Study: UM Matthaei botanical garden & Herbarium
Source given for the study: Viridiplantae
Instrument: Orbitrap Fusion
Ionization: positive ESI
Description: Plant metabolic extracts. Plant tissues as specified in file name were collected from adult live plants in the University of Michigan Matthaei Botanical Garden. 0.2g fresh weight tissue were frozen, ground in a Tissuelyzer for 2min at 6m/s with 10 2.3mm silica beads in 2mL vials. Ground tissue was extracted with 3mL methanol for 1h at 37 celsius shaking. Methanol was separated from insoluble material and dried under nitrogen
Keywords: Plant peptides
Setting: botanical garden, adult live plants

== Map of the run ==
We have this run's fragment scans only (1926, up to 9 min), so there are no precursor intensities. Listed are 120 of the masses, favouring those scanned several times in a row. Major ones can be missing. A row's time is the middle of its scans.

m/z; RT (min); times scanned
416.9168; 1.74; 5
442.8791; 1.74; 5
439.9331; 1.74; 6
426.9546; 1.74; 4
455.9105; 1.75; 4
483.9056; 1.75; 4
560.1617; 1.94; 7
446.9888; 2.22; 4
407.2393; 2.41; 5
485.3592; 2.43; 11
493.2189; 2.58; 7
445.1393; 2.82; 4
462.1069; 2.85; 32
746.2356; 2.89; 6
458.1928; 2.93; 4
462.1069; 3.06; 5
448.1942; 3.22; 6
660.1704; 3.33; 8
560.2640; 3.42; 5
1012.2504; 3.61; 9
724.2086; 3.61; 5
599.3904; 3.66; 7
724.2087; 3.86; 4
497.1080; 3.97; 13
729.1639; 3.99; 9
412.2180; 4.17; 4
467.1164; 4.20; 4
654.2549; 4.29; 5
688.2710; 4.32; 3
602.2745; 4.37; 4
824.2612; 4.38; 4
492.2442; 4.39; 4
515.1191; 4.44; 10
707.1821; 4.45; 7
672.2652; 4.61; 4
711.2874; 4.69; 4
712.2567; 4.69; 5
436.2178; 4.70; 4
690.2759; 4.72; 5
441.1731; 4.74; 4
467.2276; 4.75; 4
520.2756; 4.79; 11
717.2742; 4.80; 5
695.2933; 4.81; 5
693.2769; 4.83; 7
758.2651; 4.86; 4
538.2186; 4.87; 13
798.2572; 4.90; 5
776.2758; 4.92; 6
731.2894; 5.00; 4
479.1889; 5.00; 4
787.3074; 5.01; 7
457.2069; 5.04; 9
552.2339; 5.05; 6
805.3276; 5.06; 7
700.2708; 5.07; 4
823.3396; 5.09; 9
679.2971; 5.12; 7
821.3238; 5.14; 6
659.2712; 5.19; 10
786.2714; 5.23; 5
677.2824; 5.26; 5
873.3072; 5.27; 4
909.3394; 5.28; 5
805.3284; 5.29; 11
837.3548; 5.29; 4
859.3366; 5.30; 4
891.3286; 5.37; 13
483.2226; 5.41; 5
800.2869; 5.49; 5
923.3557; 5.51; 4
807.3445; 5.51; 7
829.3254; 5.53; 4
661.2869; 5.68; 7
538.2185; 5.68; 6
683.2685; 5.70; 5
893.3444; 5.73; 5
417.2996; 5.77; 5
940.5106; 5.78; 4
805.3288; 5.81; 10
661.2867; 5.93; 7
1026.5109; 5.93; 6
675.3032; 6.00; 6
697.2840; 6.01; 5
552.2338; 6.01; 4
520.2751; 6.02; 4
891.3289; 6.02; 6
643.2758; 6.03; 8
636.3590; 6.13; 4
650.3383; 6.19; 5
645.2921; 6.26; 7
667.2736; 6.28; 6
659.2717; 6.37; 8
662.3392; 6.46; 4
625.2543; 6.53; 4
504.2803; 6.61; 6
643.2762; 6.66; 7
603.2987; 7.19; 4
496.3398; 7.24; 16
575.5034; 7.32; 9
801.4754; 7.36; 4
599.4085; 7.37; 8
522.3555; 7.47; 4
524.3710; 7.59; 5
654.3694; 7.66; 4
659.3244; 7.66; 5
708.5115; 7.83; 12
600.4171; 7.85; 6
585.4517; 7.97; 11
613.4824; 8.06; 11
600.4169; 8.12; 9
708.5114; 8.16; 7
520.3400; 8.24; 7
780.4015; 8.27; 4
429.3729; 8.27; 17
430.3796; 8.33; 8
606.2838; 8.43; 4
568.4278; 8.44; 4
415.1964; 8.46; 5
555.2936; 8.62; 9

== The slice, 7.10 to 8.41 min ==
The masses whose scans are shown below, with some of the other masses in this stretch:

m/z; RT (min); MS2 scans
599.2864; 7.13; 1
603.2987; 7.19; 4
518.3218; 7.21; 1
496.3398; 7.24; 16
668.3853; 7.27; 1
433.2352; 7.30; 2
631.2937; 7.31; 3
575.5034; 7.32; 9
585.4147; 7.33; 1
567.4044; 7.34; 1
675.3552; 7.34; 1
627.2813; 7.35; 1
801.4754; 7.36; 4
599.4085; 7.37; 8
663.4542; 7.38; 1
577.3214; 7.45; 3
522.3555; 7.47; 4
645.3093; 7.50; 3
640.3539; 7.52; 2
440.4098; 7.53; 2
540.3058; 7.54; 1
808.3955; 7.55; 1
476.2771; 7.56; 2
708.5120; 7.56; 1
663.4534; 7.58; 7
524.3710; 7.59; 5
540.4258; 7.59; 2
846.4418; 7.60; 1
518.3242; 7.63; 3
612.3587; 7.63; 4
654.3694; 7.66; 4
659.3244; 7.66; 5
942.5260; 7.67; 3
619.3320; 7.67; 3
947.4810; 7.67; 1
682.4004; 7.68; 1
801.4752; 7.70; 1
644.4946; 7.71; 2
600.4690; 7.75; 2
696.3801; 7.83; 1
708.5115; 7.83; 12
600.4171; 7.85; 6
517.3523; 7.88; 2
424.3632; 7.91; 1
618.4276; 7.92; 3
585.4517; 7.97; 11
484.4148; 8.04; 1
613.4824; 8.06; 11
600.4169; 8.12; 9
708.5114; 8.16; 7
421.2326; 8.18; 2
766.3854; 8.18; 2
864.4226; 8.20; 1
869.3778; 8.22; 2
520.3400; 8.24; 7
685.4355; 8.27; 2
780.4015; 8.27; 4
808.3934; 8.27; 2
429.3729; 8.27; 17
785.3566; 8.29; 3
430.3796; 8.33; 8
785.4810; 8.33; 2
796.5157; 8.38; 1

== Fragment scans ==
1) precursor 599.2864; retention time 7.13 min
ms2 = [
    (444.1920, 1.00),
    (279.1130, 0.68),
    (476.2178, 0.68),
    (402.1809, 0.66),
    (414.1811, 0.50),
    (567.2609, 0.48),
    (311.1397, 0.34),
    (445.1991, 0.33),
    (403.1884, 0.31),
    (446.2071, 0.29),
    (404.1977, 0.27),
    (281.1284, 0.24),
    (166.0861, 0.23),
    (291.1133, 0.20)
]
Losses from the precursor: CH4O to 567.2609. Fragments: 476.2178 C27H30N3O5+, 444.1920 C26H26N3O4+, 402.1809 C24H24N3O3+, 279.1130 C17H15N2O2+. Ion C34H39N4O6+, likely [M+H]+ of C34H38N4O6; structure open. (p = 0.75) Likely class: Tetrapyrroles and derivatives.

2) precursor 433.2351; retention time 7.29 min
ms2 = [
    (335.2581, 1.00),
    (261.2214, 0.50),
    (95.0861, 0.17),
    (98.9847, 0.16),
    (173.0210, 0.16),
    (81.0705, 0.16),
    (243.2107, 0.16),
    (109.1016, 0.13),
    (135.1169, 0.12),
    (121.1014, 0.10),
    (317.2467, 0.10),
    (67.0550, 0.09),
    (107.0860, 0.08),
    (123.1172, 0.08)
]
Ion C21H38O7P+, likely [M+H]+ of C21H37O7P; structure open. (p = 0.91)

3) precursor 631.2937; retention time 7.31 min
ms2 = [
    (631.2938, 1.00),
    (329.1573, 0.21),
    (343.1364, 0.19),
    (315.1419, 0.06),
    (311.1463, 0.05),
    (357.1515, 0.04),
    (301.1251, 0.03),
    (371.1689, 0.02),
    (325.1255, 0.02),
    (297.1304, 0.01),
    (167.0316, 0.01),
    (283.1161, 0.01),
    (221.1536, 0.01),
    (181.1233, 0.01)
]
Ion C28H48NaO14+, likely [M+Na]+ of C28H48O14; structure open. (p = 0.96)

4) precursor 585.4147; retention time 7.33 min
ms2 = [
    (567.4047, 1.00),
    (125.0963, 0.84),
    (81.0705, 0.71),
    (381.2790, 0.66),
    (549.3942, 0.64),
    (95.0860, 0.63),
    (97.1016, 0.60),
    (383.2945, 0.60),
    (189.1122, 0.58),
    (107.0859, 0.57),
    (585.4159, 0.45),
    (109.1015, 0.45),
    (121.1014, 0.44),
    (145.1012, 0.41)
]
Composition C36H57O6+; not identified further. (p = 0.94)

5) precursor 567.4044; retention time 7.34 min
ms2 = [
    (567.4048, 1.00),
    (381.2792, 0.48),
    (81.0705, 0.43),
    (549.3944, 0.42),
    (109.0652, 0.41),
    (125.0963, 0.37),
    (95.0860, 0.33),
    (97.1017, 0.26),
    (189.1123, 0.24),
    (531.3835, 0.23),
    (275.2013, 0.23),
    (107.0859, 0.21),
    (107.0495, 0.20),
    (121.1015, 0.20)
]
Composition C36H55O5+; not identified further. (p = 0.99)

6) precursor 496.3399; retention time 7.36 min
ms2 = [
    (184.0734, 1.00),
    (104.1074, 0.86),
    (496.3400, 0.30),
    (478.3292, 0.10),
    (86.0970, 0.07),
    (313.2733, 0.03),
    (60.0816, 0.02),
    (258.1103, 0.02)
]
Assigned ions: 184.0734 C5H15NO4P+, 104.1074 C5H14NO+. Level 3: LPC 16:0 | C24H50NO7P | [M+H]+. Branching and the place of the chain on the backbone are not determined.

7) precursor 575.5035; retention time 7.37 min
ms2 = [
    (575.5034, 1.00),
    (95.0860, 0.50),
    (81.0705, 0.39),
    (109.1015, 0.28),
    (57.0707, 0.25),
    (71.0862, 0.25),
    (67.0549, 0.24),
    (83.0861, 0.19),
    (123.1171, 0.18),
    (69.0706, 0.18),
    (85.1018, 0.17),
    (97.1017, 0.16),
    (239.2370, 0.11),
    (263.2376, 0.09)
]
Ion C37H67O4+, likely [M+H-H2O]+ of C37H68O5; structure open. (p = 0.95) Likely class: Glycerolipids.

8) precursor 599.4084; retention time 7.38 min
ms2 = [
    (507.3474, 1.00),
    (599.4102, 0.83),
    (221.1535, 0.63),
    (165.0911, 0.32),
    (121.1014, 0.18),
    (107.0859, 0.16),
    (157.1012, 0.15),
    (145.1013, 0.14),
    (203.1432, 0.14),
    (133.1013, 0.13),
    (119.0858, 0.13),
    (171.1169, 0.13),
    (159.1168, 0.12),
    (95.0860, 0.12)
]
Composition C40H55O4+; not identified further. (p = 0.99) Likely class: Prenol lipids.

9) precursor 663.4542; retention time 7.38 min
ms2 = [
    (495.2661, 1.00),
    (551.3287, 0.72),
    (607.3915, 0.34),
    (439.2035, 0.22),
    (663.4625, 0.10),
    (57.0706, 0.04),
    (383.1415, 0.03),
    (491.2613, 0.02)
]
Neutral formula C42H63O4P ([M+H]+); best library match Tris(2,4-di-tert-butylphenyl)phosphate, SMILES CC(C)(C)c1ccc(OP(=O)(Oc2ccc(C(C)(C)C)cc2C(C)(C)C)Oc2ccc(C(C)(C)C)cc2C(C)(C)C)c(C(C)(C)C)c1. Compound class: Organic acids and derivatives / Organic phosphoric acids and derivatives.

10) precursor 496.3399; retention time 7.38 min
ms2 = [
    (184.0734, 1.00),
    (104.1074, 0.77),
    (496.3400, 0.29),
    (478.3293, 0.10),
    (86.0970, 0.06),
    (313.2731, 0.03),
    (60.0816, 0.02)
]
Fragments are those of a lysophosphatidylcholine. Mass fits LPC 16:0, C24H50NO7P, as [M+H]+.

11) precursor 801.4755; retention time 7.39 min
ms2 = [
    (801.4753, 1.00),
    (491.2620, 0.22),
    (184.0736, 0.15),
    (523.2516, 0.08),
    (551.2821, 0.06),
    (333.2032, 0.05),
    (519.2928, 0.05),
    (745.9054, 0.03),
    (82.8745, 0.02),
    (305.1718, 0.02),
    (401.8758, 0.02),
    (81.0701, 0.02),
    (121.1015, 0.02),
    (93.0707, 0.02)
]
Fragments with one fitting formula: 121.1015 C9H13+, 81.0701 C6H9+.

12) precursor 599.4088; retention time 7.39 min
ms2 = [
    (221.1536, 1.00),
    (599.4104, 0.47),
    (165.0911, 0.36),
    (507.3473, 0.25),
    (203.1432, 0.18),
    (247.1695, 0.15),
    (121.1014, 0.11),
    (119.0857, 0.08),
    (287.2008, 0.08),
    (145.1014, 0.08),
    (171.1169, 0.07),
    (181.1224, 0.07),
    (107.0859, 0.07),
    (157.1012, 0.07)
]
Assigned ions: 221.1536 C14H21O2+, 165.0911 C10H13O2+. Best ion formula, uncertain: C40H55O4+. (p = 0.81)

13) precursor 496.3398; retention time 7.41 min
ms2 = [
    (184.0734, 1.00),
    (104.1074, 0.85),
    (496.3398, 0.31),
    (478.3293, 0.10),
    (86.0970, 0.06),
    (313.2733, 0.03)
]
[M+H]+ of LPC 16:0, C24H50NO7P (rule-based lipid annotation).

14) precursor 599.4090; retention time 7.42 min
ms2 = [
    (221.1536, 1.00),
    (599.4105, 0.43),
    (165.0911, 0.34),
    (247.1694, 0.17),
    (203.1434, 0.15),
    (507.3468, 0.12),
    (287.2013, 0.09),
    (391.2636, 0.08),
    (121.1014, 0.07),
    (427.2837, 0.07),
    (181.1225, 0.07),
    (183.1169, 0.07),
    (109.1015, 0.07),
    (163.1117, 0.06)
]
Best ion formula, uncertain: C40H55O4+. (p = 0.76) Likely class: Prenol lipids.

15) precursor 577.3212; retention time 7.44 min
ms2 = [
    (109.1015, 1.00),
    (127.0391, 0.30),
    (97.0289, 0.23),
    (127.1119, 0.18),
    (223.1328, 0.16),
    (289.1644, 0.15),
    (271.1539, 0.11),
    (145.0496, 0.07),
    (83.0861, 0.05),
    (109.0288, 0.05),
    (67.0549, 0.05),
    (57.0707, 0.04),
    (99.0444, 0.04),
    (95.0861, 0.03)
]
Composition C28H49O12+; not identified further. (p = 0.99)

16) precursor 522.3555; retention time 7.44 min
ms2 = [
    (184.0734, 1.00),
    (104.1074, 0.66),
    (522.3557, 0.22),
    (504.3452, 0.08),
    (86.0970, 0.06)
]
lysophosphatidylcholine; LPC 18:1; C26H52NO7P; [M+H]+.

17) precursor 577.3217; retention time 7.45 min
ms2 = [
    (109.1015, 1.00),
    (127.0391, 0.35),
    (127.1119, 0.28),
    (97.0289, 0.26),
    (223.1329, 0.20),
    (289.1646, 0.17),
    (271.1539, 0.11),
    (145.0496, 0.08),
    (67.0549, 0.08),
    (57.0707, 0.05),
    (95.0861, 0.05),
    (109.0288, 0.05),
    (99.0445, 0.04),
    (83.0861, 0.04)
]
Composition C28H49O12+; not identified further. (p = 0.99)

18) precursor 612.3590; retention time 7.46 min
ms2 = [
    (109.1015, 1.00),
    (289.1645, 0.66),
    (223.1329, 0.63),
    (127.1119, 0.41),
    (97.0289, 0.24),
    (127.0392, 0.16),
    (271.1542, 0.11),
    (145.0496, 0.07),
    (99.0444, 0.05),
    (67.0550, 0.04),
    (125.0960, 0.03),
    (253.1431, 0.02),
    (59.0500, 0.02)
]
Ion C28H54NO13+, likely [M+NH4]+ of C28H50O13; structure open. (p = 0.98). Likely class: Saccharolipids.
Chance of each structure for C28H50O13 [M+NH4]+:
  CCCCCCCC(=O)OCC1OC(OC2(COC(=O)CCCCCCC)OC(CO)C(O)C2O)C(O)C(O)C1O, p=0.07
  CCCCCCCC(=O)OCC1OC(OC2(CO)OC(COC(=O)CCCCCCC)C(O)C2O)C(O)C(O)C1O, p=0.07
  CC(C)CCCCC(=O)OCC1OC(OC2(COC(=O)CCCCC(C)C)OC(CO)C(O)C2O)C(O)C(O)C1O (in silico), p=0.05
  CCCCCCCC(=O)OCC1OC(OC2(CO)OC(CO)C(O)C2OC(=O)CCCCCCC)C(O)C(O)C1O, p=0.05
  CC(C)CCCCC(=O)OCC1OC(OC2(CO)OC(COC(=O)CCCCC(C)C)C(O)C2O)C(O)C(O)C1O (in silico), p=0.04
  something else, p=0.72

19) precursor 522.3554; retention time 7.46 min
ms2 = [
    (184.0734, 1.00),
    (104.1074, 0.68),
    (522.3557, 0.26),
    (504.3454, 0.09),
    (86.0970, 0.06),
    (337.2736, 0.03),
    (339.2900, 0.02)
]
[M+H]+ of LPC 18:1, C26H52NO7P (rule-based lipid annotation).

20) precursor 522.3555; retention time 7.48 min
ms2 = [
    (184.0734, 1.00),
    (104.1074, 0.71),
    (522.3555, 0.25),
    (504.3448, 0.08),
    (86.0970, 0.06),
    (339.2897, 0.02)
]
lysophosphatidylcholine; LPC 18:1; C26H52NO7P; [M+H]+.

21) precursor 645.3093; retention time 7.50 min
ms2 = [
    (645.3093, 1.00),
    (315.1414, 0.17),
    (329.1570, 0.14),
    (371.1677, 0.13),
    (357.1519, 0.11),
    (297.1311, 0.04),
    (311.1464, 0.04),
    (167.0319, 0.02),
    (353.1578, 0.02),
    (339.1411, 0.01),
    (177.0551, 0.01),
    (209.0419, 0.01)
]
[M+Na]+ of C29H50O14; a weak lead is CCC(C)CCCC(=O)OC1C(OC2(CO)OC(COC(C)=O)C(O)C2O)OC(CO)C(O)C1OC(=O)CCCC(C)C or something close to it. (p = 0.52). Likely class: Saccharolipids.
Chance of each structure for C29H50O14 [M+Na]+:
  CCC(C)CCCC(=O)OC1C(OC2(CO)OC(COC(C)=O)C(O)C2O)OC(CO)C(O)C1OC(=O)CCCC(C)C, p=0.17
  something else, p=0.83

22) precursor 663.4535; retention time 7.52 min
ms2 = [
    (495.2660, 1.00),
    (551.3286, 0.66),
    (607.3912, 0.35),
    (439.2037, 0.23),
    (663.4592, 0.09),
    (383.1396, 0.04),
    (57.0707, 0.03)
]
Assigned ions: 607.3912 C38H56O4P+, 551.3286 C34H48O4P+, 495.2660 C30H40O4P+. Neutral formula C42H63O4P ([M+H]+); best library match Tris(2,4-di-tert-butylphenyl)phosphate, SMILES CC(C)(C)c1ccc(OP(=O)(Oc2ccc(C(C)(C)C)cc2C(C)(C)C)Oc2ccc(C(C)(C)C)cc2C(C)(C)C)c(C(C)(C)C)c1.

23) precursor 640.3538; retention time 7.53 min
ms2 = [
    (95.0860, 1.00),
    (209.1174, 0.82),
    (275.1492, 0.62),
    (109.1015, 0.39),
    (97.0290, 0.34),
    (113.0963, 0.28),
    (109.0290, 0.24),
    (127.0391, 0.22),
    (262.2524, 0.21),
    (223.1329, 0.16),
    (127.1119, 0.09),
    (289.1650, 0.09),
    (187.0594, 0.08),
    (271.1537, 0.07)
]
Appears at about the same time as scan 21, and together they fit one molecule, C29H50O14, as [M+Na]+ there and [M+NH4]+ here. So this ion is probably C29H54NO14+.

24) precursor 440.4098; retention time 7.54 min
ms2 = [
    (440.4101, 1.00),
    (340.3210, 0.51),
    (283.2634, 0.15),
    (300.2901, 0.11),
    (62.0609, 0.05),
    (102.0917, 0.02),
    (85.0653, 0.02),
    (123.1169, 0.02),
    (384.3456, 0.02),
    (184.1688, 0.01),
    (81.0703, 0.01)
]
Peaks explained: 340.3210 C21H42NO2+, 283.2634 C18H35O2+. Ion C27H54NO3+, likely [M+H]+ of C27H53NO3; structure open. (p = 0.97). Likely class: Fatty Acyls.
Chance of each structure for C27H53NO3 [M+H]+:
  CCCCCCCCCCCCCCCC(=O)OCCN1C(C)(C)CC(O)CC1(C)C (in silico), p=0.20
  something else, p=0.80

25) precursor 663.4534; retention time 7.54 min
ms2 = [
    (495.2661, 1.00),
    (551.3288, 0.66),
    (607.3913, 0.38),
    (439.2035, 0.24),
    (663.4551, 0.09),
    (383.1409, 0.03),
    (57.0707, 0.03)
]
The precursor loses C4H8 (butene) to 607.3913. [M+H]+, C42H63O4P, CC(C)(C)c1ccc(OP(=O)(Oc2ccc(C(C)(C)C)cc2C(C)(C)C)Oc2ccc(C(C)(C)C)cc2C(C)(C)C)c(C(C)(C)C)c1, Tris(2,4-di-tert-butylphenyl)phosphate [level 2]

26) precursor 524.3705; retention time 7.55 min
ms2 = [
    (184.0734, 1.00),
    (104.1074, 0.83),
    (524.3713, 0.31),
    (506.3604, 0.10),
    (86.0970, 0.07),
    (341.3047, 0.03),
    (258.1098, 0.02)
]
Assigned ions: 506.3604 C26H53NO6P+, 184.0734 C5H15NO4P+, 104.1074 C5H14NO+, 86.0970 C5H12N+. [M+H]+ of LPC 18:0, C26H54NO7P (rule-based lipid annotation).

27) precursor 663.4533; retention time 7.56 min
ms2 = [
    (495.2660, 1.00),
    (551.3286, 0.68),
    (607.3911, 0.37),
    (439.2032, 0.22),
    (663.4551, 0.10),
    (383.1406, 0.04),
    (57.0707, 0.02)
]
The precursor loses C4H8 (butene) to 607.3911. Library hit: Tris(2,4-di-tert-butylphenyl)phosphate; C42H63O4P; [M+H]+; CC(C)(C)c1ccc(OP(=O)(Oc2ccc(C(C)(C)C)cc2C(C)(C)C)Oc2ccc(C(C)(C)C)cc2C(C)(C)C)c(C(C)(C)C)c1.

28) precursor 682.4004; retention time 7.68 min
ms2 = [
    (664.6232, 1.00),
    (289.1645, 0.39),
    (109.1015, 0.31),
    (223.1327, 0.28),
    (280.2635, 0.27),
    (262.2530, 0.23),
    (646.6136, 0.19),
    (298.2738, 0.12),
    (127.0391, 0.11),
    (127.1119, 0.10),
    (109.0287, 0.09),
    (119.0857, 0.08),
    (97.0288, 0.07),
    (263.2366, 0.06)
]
Composition C32H60NO14+; not identified further. (p = 0.99)

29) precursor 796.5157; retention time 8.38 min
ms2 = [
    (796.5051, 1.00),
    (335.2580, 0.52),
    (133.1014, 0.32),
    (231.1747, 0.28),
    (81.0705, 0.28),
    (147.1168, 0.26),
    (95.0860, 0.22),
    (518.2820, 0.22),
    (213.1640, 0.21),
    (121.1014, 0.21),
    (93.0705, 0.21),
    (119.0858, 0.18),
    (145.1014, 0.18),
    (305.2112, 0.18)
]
Fragments with one fitting formula: 147.1168 C11H15+, 133.1014 C10H13+, 121.1014 C9H13+, 95.0860 C7H11+, 81.0705 C6H9+.

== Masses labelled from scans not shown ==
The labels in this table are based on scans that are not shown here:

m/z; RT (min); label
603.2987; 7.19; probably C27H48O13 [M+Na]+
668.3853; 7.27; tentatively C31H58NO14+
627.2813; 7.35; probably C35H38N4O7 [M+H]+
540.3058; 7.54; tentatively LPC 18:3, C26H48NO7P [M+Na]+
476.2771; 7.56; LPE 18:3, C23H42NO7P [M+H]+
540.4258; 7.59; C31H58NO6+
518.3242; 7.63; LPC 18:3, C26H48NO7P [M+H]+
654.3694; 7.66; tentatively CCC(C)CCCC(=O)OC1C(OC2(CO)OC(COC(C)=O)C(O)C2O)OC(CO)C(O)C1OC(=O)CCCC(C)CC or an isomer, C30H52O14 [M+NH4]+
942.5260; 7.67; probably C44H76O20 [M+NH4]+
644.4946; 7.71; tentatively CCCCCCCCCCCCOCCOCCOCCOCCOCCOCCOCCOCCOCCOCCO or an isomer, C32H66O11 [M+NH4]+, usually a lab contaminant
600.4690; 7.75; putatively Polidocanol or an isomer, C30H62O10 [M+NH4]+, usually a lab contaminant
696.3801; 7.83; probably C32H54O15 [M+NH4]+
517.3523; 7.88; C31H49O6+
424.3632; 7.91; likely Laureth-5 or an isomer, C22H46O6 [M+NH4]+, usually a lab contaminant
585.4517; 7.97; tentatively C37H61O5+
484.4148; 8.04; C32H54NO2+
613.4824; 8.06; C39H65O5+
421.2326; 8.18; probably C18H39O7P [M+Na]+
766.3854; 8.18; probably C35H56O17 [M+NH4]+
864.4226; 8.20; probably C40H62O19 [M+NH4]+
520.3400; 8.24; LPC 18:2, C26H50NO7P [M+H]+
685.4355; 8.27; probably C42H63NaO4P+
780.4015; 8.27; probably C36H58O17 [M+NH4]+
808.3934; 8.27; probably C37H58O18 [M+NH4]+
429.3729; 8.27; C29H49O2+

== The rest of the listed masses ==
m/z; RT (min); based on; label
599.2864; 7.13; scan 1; probably C34H38N4O6 [M+H]+
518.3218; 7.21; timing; probably [M+Na]+ of the molecule that gives 496.3398 (LPC 16:0)
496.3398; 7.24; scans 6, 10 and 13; LPC 16:0, C24H50NO7P [M+H]+
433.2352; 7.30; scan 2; probably C21H37O7P [M+H]+
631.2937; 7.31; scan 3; probably C28H48O14 [M+Na]+
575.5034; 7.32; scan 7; probably C37H68O5 [M+H-H2O]+
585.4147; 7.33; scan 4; C36H57O6+
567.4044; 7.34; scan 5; C36H55O5+
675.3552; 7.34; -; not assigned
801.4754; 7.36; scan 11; not assigned
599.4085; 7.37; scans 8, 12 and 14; C40H55O4+
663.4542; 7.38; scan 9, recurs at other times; putatively Tris(2,4-di-tert-butylphenyl)phosphate, C42H63O4P [M+H]+, usually a lab contaminant (perhaps background, or a peak's tail)
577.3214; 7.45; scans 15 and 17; C28H49O12+
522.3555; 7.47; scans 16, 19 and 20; LPC 18:1, C26H52NO7P [M+H]+
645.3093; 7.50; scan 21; tentatively CCC(C)CCCC(=O)OC1C(OC2(CO)OC(COC(C)=O)C(O)C2O)OC(CO)C(O)C1OC(=O)CCCC(C)C or an isomer, C29H50O14 [M+Na]+
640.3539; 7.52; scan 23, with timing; probably [M+NH4]+ of the molecule that gives 645.3093 (C29H50O14)
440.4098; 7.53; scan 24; probably C27H53NO3 [M+H]+
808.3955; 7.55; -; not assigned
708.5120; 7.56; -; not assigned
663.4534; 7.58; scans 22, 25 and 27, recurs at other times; putatively Tris(2,4-di-tert-butylphenyl)phosphate, C42H63O4P [M+H]+, usually a lab contaminant (perhaps background, or a peak's tail)
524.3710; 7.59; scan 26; LPC 18:0, C26H54NO7P [M+H]+
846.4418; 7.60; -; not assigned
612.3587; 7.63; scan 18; probably C28H50O13 [M+NH4]+
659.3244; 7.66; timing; probably [M+Na]+ of the molecule that gives 654.3694 (C30H52O14)
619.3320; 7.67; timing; probably [M+H-H2O]+ of the molecule that gives 654.3694 (C30H52O14)
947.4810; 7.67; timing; probably [M+Na]+ of the molecule that gives 942.5260 (C44H76O20)
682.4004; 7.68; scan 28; C32H60NO14+
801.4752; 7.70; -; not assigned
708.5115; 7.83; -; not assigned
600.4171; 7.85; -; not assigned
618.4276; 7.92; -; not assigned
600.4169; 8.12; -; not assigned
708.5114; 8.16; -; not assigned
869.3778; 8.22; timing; probably [M+Na]+ of the molecule that gives 864.4226 (C40H62O19)
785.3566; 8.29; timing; probably [M+Na]+ of the molecule that gives 780.4015 (C36H58O17)
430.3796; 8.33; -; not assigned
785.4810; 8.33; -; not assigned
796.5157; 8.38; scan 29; not assigned

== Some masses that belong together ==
- At 7.24 min, 2 masses probably come from one molecule, LPC 16:0 (C24H50NO7P): 496.3398 [M+H]+ and 518.3218 [M+Na]+.
- At 7.50 min, 2 masses probably come from one molecule, tentatively CCC(C)CCCC(=O)OC1C(OC2(CO)OC(COC(C)=O)C(O)C2O)OC(CO)C(O)C1OC(=O)CCCC(C)C or an isomer (C29H50O14): 645.3093 [M+Na]+ and 640.3539 [M+NH4]+.
- At 7.66 min, 3 masses probably come from one molecule, tentatively CCC(C)CCCC(=O)OC1C(OC2(CO)OC(COC(C)=O)C(O)C2O)OC(CO)C(O)C1OC(=O)CCCC(C)CC or an isomer (C30H52O14): 654.3694 [M+NH4]+, 659.3244 [M+Na]+ and 619.3320 [M+H-H2O]+.
- At 7.67 min, 2 masses probably come from one molecule, C44H76O20: 942.5260 [M+NH4]+ and 947.4810 [M+Na]+.
- At 8.20 min, 2 masses probably come from one molecule, C40H62O19: 864.4226 [M+NH4]+ and 869.3778 [M+Na]+.
- At 8.27 min, 2 masses probably come from one molecule, C36H58O17: 780.4015 [M+NH4]+ and 785.3566 [M+Na]+.